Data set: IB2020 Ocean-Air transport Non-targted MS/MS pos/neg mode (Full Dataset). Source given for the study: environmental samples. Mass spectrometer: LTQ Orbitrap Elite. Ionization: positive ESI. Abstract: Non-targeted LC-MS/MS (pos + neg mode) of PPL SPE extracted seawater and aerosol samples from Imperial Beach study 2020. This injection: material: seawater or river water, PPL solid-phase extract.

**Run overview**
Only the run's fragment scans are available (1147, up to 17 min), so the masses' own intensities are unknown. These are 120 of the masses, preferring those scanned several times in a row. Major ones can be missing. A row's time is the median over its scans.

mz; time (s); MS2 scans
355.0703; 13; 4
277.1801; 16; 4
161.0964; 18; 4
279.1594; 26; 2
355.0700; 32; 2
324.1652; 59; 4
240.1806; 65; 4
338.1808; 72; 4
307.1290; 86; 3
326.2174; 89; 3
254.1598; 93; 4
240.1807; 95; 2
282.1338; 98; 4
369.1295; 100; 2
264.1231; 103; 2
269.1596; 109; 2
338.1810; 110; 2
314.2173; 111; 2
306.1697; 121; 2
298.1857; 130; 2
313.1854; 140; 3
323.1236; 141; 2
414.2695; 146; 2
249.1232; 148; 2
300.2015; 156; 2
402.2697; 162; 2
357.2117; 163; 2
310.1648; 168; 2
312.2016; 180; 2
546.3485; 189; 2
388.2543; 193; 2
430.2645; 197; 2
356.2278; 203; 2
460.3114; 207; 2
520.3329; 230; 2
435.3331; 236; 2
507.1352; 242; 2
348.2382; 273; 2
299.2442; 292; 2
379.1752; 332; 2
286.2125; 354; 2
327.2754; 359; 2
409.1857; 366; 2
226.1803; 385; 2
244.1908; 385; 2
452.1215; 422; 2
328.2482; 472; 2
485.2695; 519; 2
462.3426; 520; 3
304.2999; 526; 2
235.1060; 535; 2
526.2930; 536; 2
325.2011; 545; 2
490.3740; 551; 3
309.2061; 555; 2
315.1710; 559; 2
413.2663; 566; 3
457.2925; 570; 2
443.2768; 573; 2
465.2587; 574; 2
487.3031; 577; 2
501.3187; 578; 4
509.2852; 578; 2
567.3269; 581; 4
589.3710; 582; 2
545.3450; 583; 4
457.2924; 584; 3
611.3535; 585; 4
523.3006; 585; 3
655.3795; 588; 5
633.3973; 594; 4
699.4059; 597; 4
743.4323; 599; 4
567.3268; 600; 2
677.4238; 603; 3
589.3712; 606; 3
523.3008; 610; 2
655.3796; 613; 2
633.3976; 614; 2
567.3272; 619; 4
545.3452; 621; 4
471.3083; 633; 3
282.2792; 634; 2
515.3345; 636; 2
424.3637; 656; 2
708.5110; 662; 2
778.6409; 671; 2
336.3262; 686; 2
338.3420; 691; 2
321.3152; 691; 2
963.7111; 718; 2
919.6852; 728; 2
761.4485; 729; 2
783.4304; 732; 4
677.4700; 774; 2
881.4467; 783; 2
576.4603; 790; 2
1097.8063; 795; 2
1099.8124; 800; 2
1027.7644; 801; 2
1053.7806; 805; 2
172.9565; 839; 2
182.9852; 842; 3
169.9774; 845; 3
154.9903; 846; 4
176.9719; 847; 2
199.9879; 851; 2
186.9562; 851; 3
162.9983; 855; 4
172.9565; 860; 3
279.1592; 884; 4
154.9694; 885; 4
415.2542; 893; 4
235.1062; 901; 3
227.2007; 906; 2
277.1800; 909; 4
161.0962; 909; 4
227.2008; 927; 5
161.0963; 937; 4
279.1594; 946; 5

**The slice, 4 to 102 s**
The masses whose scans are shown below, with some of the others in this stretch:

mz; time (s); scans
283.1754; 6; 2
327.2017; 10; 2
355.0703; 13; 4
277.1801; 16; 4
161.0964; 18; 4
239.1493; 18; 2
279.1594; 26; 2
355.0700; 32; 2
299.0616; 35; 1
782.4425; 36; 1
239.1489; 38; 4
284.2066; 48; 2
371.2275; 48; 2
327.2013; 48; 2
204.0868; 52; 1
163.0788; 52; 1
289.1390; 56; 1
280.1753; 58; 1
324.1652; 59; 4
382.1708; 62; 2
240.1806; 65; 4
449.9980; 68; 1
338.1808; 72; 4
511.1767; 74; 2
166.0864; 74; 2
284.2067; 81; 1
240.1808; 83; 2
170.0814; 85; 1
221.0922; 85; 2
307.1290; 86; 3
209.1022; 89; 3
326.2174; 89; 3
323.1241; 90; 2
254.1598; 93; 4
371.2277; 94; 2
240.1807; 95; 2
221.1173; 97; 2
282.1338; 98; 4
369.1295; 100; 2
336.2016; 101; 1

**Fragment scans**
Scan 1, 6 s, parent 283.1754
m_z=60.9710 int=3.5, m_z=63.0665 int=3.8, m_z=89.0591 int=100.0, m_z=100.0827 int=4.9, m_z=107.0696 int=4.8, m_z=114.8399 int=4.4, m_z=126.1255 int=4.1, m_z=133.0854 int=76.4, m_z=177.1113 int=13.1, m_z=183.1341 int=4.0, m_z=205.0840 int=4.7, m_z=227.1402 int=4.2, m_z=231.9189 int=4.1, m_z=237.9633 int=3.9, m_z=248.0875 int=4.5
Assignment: [M+H]+ of C12H26O7; probably Hexaethylene glycol, OCCOCCOCCOCCOCCOCCO or a near isomer.
Chance of each structure for C12H26O7 [M+H]+: Hexaethylene glycol, OCCOCCOCCOCCOCCOCCO: 0.43; something else: 0.57
Annotated peaks: 177.1113 = C8H17O4+ (C4H10O3 lost); 133.0854 = C6H13O3+ (C6H14O4 lost); 107.0696 = C4H11O3+ (C8H16O4 lost); 89.0591 = C4H9O2+ (C8H18O5 lost)

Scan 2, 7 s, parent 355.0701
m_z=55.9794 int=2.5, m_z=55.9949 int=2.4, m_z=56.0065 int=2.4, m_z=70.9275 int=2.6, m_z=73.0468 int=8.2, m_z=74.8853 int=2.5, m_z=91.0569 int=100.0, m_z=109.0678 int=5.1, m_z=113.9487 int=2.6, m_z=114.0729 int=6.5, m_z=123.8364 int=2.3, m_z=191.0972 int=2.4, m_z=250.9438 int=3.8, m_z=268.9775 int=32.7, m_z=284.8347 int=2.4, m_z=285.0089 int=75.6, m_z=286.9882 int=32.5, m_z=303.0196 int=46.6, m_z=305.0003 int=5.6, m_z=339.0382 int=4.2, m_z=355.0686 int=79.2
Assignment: Likely siloxane background ion. A better scan would help confirm this.

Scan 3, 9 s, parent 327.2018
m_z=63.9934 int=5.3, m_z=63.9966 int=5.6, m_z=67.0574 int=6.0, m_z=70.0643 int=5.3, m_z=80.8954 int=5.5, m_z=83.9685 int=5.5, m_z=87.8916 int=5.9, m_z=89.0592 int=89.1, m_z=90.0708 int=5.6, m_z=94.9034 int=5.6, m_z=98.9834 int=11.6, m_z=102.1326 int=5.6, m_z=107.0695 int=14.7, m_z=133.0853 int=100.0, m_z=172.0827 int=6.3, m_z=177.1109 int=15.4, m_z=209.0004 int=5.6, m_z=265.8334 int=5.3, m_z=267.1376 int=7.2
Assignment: C14H30O8, seen as [M+H]+; assigned to heptaethylene glycol, OCCOCCOCCOCCOCCOCCOCCO. Class: Organooxygen compounds. A better scan would help confirm this.
Chance of each structure for C14H30O8 [M+H]+: heptaethylene glycol, OCCOCCOCCOCCOCCOCCOCCO: 0.92; something else: 0.08
Annotated peaks: 177.1109 = C8H17O4+ (C6H14O4 lost); 133.0853 = C6H13O3+ (C8H18O5 lost); 107.0695 = C4H11O3+; 89.0592 = C4H9O2+

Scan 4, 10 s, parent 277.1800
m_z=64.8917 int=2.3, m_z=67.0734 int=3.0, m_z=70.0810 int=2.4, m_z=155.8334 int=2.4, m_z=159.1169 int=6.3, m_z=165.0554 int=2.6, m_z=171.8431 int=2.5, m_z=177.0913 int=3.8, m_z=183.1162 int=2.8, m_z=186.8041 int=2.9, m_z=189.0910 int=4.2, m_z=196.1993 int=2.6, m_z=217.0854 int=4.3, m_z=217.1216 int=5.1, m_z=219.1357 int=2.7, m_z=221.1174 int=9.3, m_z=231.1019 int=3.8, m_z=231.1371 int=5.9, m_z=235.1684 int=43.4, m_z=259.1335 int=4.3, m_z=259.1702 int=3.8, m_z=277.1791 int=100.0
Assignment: Likely formula C17H24O3 ([M+H]+, ion C17H25O3+). A better scan would help confirm this.
Annotated peaks: 277.1791 = C17H25O3+ (precursor); 235.1684 = C15H23O2+ (C2H2O lost); 231.1371 = C15H19O2+ (C2H6O lost); 217.1216 = C14H17O2+ (C3H8O lost); 189.0910 = C12H13O2+ (C5H12O lost); 183.1162 = C14H15+; 177.0913 = C11H13O2+ (C6H12O lost); 159.1169 = C12H15+ (C5H10O3 lost)

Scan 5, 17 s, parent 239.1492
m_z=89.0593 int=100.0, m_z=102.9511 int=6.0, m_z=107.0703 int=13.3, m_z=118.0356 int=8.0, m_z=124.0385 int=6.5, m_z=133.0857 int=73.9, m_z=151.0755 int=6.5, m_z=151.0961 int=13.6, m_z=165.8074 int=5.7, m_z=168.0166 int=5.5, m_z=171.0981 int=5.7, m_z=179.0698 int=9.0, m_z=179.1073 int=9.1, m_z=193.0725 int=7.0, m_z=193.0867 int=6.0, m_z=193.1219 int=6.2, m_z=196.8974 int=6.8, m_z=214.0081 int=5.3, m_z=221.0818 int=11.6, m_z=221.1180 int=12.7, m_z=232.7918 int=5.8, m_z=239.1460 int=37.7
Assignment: [M+H]+ of C10H22O6, probably pentaethylene glycol, OCCOCCOCCOCCOCCO. A better scan would help confirm this.
Chance of each structure for C10H22O6 [M+H]+: pentaethylene glycol, OCCOCCOCCOCCOCCO: 0.83; something else: 0.17
Annotated peaks: 239.1460 = C10H23O6+ (precursor); 151.0961 = C6H15O4+ (C4H8O2 lost); 151.0755 = C9H11O2+; 133.0857 = C6H13O3+ (C4H10O3 lost); 107.0703 = C4H11O3+ (C6H12O3 lost); 89.0593 = C4H9O2+ (C6H14O4 lost)

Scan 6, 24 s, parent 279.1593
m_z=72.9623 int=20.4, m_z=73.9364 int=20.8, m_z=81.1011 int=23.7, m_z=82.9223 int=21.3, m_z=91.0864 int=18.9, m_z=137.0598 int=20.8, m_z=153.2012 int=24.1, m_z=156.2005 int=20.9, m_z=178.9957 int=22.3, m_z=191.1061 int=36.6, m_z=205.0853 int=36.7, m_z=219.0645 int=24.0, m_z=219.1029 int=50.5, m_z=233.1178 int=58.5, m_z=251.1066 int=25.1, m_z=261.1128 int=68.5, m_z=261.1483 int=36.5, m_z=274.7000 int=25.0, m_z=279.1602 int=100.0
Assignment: Best ion formula, uncertain: C16H23O4+.

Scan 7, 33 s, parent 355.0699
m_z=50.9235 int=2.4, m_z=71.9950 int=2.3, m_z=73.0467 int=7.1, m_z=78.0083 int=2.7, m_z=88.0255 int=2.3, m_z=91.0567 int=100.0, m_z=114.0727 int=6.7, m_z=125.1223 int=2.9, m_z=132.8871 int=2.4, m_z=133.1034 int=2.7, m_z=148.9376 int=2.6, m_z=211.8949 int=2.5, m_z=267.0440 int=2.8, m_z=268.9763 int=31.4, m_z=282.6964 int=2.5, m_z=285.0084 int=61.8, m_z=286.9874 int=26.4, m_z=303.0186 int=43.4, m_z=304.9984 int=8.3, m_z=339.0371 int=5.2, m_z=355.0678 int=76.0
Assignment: Likely siloxane background ion. A better scan would help confirm this.

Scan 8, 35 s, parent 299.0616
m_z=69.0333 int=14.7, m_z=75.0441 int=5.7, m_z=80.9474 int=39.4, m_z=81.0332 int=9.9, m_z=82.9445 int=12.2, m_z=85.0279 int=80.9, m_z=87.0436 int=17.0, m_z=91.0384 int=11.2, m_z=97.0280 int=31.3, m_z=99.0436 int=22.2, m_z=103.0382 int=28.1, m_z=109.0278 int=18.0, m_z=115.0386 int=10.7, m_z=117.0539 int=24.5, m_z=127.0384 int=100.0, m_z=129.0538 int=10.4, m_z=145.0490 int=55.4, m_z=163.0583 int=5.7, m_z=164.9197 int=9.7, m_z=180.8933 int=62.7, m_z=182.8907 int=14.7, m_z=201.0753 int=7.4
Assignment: Likely inorganic or metal-containing ion. A better scan would help confirm this.

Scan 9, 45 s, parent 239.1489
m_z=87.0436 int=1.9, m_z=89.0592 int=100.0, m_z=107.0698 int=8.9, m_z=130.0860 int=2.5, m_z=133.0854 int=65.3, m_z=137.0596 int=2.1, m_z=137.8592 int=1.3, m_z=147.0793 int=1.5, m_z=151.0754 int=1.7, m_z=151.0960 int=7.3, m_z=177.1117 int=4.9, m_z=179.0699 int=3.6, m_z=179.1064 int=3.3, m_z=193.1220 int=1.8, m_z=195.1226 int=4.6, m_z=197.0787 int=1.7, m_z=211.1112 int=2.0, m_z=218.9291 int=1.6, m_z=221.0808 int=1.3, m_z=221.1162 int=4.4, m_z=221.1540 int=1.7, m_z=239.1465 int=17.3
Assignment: Tentatively pentaethylene glycol, OCCOCCOCCOCCOCCO (C10H22O6, [M+H]+). Class: Organooxygen compounds.
Chance of each structure for C10H22O6 [M+H]+: pentaethylene glycol, OCCOCCOCCOCCOCCO: 0.61; something else: 0.39
Annotated peaks: 239.1465 = C10H23O6+ (precursor); 195.1226 = C8H19O5+ (C2H4O lost); 177.1117 = C8H17O4+ (C2H6O2 lost); 151.0960 = C6H15O4+ (C4H8O2 lost); 133.0854 = C6H13O3+ (C4H10O3 lost); 107.0698 = C4H11O3+ (C6H12O3 lost); 89.0592 = C4H9O2+ (C6H14O4 lost)

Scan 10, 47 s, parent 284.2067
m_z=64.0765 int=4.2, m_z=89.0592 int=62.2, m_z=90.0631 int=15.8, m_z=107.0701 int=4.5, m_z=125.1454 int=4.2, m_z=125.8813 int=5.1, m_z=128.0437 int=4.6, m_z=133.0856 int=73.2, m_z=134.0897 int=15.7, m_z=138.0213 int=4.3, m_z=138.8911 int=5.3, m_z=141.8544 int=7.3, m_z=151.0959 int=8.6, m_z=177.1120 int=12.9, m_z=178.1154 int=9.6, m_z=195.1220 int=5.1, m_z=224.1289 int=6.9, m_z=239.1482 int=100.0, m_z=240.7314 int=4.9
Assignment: Likely formula C12H26O6 ([M+NH4]+, ion C12H30NO6+). A better scan would help confirm this.
Annotated peaks: 239.1482 = C10H23O6+ (C2H7N lost); 195.1220 = C8H19O5+ (C4H11NO lost); 151.0959 = C6H15O4+ (C6H15NO2 lost); 133.0856 = C6H13O3+; 107.0701 = C4H11O3+ (C8H19NO3 lost); 89.0592 = C4H9O2+

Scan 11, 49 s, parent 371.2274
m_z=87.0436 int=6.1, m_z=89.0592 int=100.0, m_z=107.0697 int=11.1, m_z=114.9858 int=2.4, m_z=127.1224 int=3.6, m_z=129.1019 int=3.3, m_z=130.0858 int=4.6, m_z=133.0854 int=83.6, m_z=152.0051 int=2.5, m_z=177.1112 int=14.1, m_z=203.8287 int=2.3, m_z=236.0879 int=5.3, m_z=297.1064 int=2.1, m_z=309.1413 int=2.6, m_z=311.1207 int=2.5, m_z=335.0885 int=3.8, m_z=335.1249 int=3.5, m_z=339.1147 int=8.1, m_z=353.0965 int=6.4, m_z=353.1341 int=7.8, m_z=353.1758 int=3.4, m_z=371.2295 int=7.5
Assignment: Tentatively Octaethylene glycol, OCCOCCOCCOCCOCCOCCOCCOCCO (C16H34O9, [M+H]+). A better scan would help confirm this.
Chance of each structure for C16H34O9 [M+H]+: Octaethylene glycol, OCCOCCOCCOCCOCCOCCOCCOCCO: 0.70; something else: 0.30
Annotated peaks: 371.2295 = C16H35O9+ (precursor); 177.1112 = C8H17O4+ (C8H18O5 lost); 133.0854 = C6H13O3+; 107.0697 = C4H11O3+; 89.0592 = C4H9O2+; 87.0436 = C4H7O2+

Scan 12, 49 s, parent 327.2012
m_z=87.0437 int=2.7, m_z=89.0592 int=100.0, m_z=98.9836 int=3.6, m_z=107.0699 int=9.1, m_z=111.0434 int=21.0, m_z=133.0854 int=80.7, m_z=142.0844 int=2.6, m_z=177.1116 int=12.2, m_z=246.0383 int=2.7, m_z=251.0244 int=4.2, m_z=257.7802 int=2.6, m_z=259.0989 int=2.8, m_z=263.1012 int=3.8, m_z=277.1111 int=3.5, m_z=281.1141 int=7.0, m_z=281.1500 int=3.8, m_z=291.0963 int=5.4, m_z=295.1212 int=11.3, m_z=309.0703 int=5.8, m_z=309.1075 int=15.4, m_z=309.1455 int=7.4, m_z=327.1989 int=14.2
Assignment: C14H30O8, seen as [M+H]+; assigned to heptaethylene glycol, OCCOCCOCCOCCOCCOCCOCCO. A better scan would help confirm this.
Chance of each structure for C14H30O8 [M+H]+: heptaethylene glycol, OCCOCCOCCOCCOCCOCCOCCO: 0.92; something else: 0.08
Annotated peaks: 327.1989 = C14H31O8+ (precursor); 177.1116 = C8H17O4+ (C6H14O4 lost); 133.0854 = C6H13O3+ (C8H18O5 lost); 111.0434 = C6H7O2+; 107.0699 = C4H11O3+; 89.0592 = C4H9O2+

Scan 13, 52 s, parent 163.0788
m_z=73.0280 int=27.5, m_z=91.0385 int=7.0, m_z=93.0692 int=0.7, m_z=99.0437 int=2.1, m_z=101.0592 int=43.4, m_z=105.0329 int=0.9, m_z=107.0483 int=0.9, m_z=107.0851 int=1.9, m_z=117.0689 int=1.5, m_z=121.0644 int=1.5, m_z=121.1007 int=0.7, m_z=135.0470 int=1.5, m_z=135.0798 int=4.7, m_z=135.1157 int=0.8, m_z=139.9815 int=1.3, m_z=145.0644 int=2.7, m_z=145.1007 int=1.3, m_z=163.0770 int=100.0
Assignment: Best ion formula, uncertain: C7H15O2S+.
Annotated peaks: 163.0770 = C7H15O2S+ (precursor); 101.0592 = C5H9O2+ (C2H6S lost); 99.0437 = C5H7O2+; 73.0280 = C3H5O2+ (C4H10S lost)

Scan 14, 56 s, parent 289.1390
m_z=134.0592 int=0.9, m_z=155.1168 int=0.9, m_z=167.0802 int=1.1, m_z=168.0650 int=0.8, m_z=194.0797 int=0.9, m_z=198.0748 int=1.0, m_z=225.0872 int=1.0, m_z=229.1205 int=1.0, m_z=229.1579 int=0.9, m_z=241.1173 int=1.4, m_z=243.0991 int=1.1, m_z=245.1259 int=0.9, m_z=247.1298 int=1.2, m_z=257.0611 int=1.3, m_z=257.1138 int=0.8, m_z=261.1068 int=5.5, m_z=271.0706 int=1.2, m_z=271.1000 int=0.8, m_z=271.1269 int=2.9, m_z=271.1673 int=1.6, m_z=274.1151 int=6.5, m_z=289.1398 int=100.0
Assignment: Best ion formula, uncertain: C12H21N2O6+.
Annotated peaks: 289.1398 = C12H21N2O6+ (precursor); 274.1151 = C11H18N2O6+•; 271.1269 = C12H19N2O5+ (H2O lost); 261.1068 = C10H17N2O6+ (C2H4 lost); 241.1173 = C11H17N2O4+ (CH4O2 lost); 198.0748 = C9H12NO4+ (C3H9NO2 lost); 194.0797 = C10H12NO3+; 168.0650 = C8H10NO3+ (C4H11NO3 lost); 167.0802 = C8H11N2O2+ (C4H10O4 lost); 155.1168 = C8H15N2O+ (C4H6O5 lost); 134.0592 = C8H8NO+

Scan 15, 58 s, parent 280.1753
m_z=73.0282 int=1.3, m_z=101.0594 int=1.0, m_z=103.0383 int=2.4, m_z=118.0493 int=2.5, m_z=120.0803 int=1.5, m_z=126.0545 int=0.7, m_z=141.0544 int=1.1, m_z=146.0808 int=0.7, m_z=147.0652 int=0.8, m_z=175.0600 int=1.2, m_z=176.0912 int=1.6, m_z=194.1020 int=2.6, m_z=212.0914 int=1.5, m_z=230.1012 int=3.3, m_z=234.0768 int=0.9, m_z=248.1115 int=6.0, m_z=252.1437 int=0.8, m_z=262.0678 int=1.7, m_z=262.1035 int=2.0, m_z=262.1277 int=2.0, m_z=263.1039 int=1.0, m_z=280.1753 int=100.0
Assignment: Best ion formula, uncertain: C12H26NO6+. Another ion of the same compound would help confirm this.

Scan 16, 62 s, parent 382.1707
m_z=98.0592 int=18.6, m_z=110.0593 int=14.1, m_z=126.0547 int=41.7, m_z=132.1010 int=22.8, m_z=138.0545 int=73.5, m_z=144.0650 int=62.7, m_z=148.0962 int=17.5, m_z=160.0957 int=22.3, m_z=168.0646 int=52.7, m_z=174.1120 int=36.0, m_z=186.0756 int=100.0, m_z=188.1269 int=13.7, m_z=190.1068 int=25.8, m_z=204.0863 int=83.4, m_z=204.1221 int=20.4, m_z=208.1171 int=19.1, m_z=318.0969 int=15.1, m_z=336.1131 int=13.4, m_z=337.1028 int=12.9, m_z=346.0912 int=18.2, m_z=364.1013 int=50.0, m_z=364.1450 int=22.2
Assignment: Likely formula C15H27NO10 ([M+H]+, ion C15H28NO10+).
Chance of each structure for C15H27NO10 [M+H]+: alpha-Fucp-(1->3)-GlcpNAcOMe, COC1OC(CO)C(O)C(OC2OC(C)C(O)C(O)C2O)C1NC(C)=O: 0.10; COC1OC(CO)C(OC2OC(C)C(O)C(O)C2O)C(O)C1NC(C)=O: 0.04; something else: 0.86
Annotated peaks: 208.1171 = C8H18NO5+ (C7H10O5 lost); 204.1221 = C9H18NO4+ (C6H10O6 lost); 204.0863 = C8H14NO5+ (C7H14O5 lost); 190.1068 = C8H16NO4+ (C7H12O6 lost); 188.1269 = C9H18NO3+ (C6H10O7 lost); 186.0756 = C8H12NO4+ (C7H16O6 lost); 174.1120 = C8H16NO3+; 168.0646 = C8H10NO3+; 160.0957 = C7H14NO3+; 148.0962 = C6H14NO3+; 144.0650 = C6H10NO3+; 138.0545 = C7H8NO2+; 132.1010 = C6H14NO2+; 126.0547 = C6H8NO2+; 110.0593 = C6H8NO+; 98.0592 = C5H8NO+

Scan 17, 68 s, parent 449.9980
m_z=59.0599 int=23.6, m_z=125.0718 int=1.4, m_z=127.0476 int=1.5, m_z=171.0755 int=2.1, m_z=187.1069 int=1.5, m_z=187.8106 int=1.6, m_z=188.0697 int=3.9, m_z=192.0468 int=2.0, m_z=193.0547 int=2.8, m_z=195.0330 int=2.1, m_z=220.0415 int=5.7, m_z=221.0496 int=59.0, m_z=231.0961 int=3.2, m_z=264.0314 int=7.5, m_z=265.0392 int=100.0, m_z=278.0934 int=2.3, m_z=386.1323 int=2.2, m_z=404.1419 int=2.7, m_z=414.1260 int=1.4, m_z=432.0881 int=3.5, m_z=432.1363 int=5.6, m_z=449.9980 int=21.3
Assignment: By mass alone: 59.0599 C2H7N2+. Candidate ion formulas, none certain: C18H13ClN3O5S2+ 0.14. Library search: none.

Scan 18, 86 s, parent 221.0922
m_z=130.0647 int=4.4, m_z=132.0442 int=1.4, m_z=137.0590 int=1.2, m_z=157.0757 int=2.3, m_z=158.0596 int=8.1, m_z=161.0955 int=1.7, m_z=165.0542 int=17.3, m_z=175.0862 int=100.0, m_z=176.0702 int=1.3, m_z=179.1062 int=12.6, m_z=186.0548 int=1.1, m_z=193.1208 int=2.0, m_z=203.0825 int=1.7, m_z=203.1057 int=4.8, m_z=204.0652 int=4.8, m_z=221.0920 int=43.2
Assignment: Tentatively Oxindolylalanine, NC(CC1C(=O)Nc2ccccc21)C(=O)O (C11H12N2O3, [M+H]+).
Chance of each structure for C11H12N2O3 [M+H]+: Oxindolylalanine, NC(CC1C(=O)Nc2ccccc21)C(=O)O: 0.61; O=C(O)C1CC2c3ccccc3NOC2N1: 0.04; 2-(3-amino-2-oxo-3,4-dihydro-1H-quinolin-4-yl)acetic acid, NC1C(=O)Nc2ccccc2C1CC(=O)O: 0.04; O=C(O)C1CC2(O)c3ccccc3NC2N1: 0.03; something else: 0.28
Annotated peaks: 221.0920 = C11H13N2O3+ (precursor); 204.0652 = C11H10NO3+ (NH3 lost); 175.0862 = C10H11N2O+ (CH2O2 lost); 165.0542 = C9H9O3+ (C2H4N2 lost); 158.0596 = C10H8NO+ (CH5NO2 lost); 130.0647 = C9H8N+ (C2H5NO3 lost)

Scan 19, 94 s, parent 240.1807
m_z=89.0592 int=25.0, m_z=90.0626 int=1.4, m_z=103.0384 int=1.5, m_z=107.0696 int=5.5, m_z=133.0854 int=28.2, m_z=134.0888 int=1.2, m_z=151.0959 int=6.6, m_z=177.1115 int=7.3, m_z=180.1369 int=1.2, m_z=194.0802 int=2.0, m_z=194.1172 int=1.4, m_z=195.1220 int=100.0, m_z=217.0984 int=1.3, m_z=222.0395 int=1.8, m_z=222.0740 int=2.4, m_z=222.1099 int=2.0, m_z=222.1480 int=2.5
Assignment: [M+NH4]+ of C10H22O5, probably 3,6,9,12-Tetraoxatetradecan-1-ol, CCOCCOCCOCCOCCO.
Chance of each structure for C10H22O5 [M+NH4]+: 3,6,9,12-Tetraoxatetradecan-1-ol, CCOCCOCCOCCOCCO: 0.72; something else: 0.28
Annotated peaks: 195.1220 = C8H19O5+ (C2H7N lost); 177.1115 = C8H17O4+; 151.0959 = C6H15O4+ (C4H11NO lost); 107.0696 = C4H11O3+ (C6H15NO2 lost); 89.0592 = C4H9O2+

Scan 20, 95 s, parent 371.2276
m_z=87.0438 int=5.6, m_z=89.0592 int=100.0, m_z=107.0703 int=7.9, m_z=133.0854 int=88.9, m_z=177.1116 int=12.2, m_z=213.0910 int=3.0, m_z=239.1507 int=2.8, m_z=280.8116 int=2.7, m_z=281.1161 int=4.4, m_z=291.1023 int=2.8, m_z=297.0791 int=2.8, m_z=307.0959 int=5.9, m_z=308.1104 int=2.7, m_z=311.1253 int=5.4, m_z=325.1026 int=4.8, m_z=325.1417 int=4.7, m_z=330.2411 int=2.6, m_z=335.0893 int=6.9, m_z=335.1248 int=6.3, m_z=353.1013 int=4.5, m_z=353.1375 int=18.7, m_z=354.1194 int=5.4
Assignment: Tentatively Octaethylene glycol, OCCOCCOCCOCCOCCOCCOCCOCCO (C16H34O9, [M+H]+). A better scan would help confirm this.
Chance of each structure for C16H34O9 [M+H]+: Octaethylene glycol, OCCOCCOCCOCCOCCOCCOCCOCCO: 0.70; something else: 0.30
Annotated peaks: 177.1116 = C8H17O4+ (C8H18O5 lost); 133.0854 = C6H13O3+; 107.0703 = C4H11O3+; 89.0592 = C4H9O2+; 87.0438 = C4H7O2+

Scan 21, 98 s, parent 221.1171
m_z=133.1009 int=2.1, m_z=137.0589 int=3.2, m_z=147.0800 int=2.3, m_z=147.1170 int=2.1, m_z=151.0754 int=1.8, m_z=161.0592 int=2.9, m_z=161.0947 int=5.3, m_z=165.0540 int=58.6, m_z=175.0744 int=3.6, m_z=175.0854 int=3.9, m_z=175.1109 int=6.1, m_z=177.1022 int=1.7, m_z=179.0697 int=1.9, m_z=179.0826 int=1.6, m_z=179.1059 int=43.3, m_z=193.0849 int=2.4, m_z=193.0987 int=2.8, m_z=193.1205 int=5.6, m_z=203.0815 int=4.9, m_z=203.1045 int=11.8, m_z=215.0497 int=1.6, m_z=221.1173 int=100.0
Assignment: Likely formula C13H16O3 ([M+H]+, ion C13H17O3+).
Annotated peaks: 221.1173 = C13H17O3+ (precursor); 193.0849 = C11H13O3+ (C2H4 lost); 179.1059 = C11H15O2+ (C2H2O lost); 175.1109 = C12H15O+ (CH2O2 lost); 175.0744 = C11H11O2+ (C2H6O lost); 165.0540 = C9H9O3+ (C4H8 lost); 161.0947 = C11H13O+ (C2H4O2 lost); 161.0592 = C10H9O2+ (C3H8O lost); 137.0589 = C8H9O2+ (C5H8O lost)

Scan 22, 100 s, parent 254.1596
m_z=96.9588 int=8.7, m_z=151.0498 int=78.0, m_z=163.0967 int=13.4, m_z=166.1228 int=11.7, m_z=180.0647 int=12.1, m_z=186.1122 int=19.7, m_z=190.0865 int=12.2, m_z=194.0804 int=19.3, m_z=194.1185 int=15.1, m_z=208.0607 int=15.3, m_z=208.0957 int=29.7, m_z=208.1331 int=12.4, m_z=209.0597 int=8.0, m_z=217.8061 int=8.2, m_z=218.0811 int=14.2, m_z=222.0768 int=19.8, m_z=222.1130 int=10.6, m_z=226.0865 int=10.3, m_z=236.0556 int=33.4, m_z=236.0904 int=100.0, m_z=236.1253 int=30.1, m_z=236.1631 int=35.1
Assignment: Composition C10H24NO6+; not identified further. A better scan would help confirm this.

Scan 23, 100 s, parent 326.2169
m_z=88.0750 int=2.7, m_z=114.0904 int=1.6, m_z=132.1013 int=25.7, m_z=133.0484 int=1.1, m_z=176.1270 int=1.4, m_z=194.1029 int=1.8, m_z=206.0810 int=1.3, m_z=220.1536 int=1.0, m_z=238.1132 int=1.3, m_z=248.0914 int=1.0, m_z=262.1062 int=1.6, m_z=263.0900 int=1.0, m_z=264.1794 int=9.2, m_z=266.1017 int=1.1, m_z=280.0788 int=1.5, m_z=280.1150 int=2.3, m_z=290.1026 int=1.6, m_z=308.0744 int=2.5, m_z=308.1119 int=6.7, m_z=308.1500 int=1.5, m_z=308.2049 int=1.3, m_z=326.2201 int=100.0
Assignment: Candidate ion formulas, none certain: C14H32NO7+ 0.85. Assuming C14H32NO7+: fragments: 308.2049 C14H30NO6+, 264.1794 C12H26NO5+, 176.1270 C8H18NO3+, 133.0484 C5H9O4+, 132.1013 C6H14NO2+, 114.0904 C6H12NO+, 88.0750 C4H10NO+. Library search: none.

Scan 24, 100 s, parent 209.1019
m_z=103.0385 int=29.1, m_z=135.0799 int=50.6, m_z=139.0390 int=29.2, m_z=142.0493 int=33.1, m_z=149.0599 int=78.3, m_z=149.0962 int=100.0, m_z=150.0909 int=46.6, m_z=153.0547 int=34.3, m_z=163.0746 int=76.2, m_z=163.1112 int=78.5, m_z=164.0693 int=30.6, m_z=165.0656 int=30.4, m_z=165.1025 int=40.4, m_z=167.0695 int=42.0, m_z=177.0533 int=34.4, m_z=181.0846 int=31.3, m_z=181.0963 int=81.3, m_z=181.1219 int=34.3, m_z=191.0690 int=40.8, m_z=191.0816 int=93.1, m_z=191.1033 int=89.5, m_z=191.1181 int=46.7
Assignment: By mass alone: 103.0385 C4H7O3+. No formula scored well. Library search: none.

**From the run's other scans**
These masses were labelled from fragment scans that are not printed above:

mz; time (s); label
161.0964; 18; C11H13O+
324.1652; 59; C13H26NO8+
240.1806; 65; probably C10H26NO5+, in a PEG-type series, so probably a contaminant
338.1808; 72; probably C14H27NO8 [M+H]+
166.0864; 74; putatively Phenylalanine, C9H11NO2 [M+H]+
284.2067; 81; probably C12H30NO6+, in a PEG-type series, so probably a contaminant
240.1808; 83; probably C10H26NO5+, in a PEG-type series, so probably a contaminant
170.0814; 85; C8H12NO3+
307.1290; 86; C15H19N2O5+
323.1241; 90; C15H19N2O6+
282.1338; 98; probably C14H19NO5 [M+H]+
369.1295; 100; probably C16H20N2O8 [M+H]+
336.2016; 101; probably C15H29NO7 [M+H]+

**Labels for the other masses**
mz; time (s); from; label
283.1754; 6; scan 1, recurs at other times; likely Hexaethylene glycol or an isomer, C12H26O7 [M+H]+, usually a lab contaminant (perhaps background, or a peak's tail)
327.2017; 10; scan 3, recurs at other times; likely heptaethylene glycol, C14H30O8 [M+H]+, usually a lab contaminant (perhaps background, or a peak's tail)
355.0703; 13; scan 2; probably a siloxane background ion
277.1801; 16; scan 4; probably C17H24O3 [M+H]+
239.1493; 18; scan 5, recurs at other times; likely pentaethylene glycol, C10H22O6 [M+H]+, usually a lab contaminant (perhaps background, or a peak's tail)
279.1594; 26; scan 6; tentatively C16H23O4+
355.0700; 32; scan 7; probably a siloxane background ion
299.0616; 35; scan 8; probably an inorganic or metal-containing ion
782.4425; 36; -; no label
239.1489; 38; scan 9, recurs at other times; tentatively pentaethylene glycol, C10H22O6 [M+H]+, usually a lab contaminant (perhaps background, or a peak's tail)
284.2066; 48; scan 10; probably C12H26O6 [M+NH4]+, in a PEG-type series, so probably a contaminant
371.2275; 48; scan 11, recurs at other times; tentatively Octaethylene glycol, C16H34O9 [M+H]+, usually a lab contaminant (perhaps background, or a peak's tail)
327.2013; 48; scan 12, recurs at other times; likely heptaethylene glycol, C14H30O8 [M+H]+, usually a lab contaminant (perhaps background, or a peak's tail)
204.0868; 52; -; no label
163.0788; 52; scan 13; tentatively C7H15O2S+
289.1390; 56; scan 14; tentatively C12H21N2O6+
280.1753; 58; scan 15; tentatively C12H26NO6+
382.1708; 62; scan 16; probably C15H27NO10 [M+H]+
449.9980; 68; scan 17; no label
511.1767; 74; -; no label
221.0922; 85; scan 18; tentatively Oxindolylalanine, C11H12N2O3 [M+H]+
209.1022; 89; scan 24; no label
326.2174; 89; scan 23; no label
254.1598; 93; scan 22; probably C10H24NO6+
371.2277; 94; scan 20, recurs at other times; tentatively Octaethylene glycol, C16H34O9 [M+H]+, usually a lab contaminant (perhaps background, or a peak's tail)
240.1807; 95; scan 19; likely 3,6,9,12-Tetraoxatetradecan-1-ol, C10H22O5 [M+NH4]+, usually a lab contaminant
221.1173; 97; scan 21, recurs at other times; probably C13H16O3 [M+H]+ (perhaps background, or a peak's tail)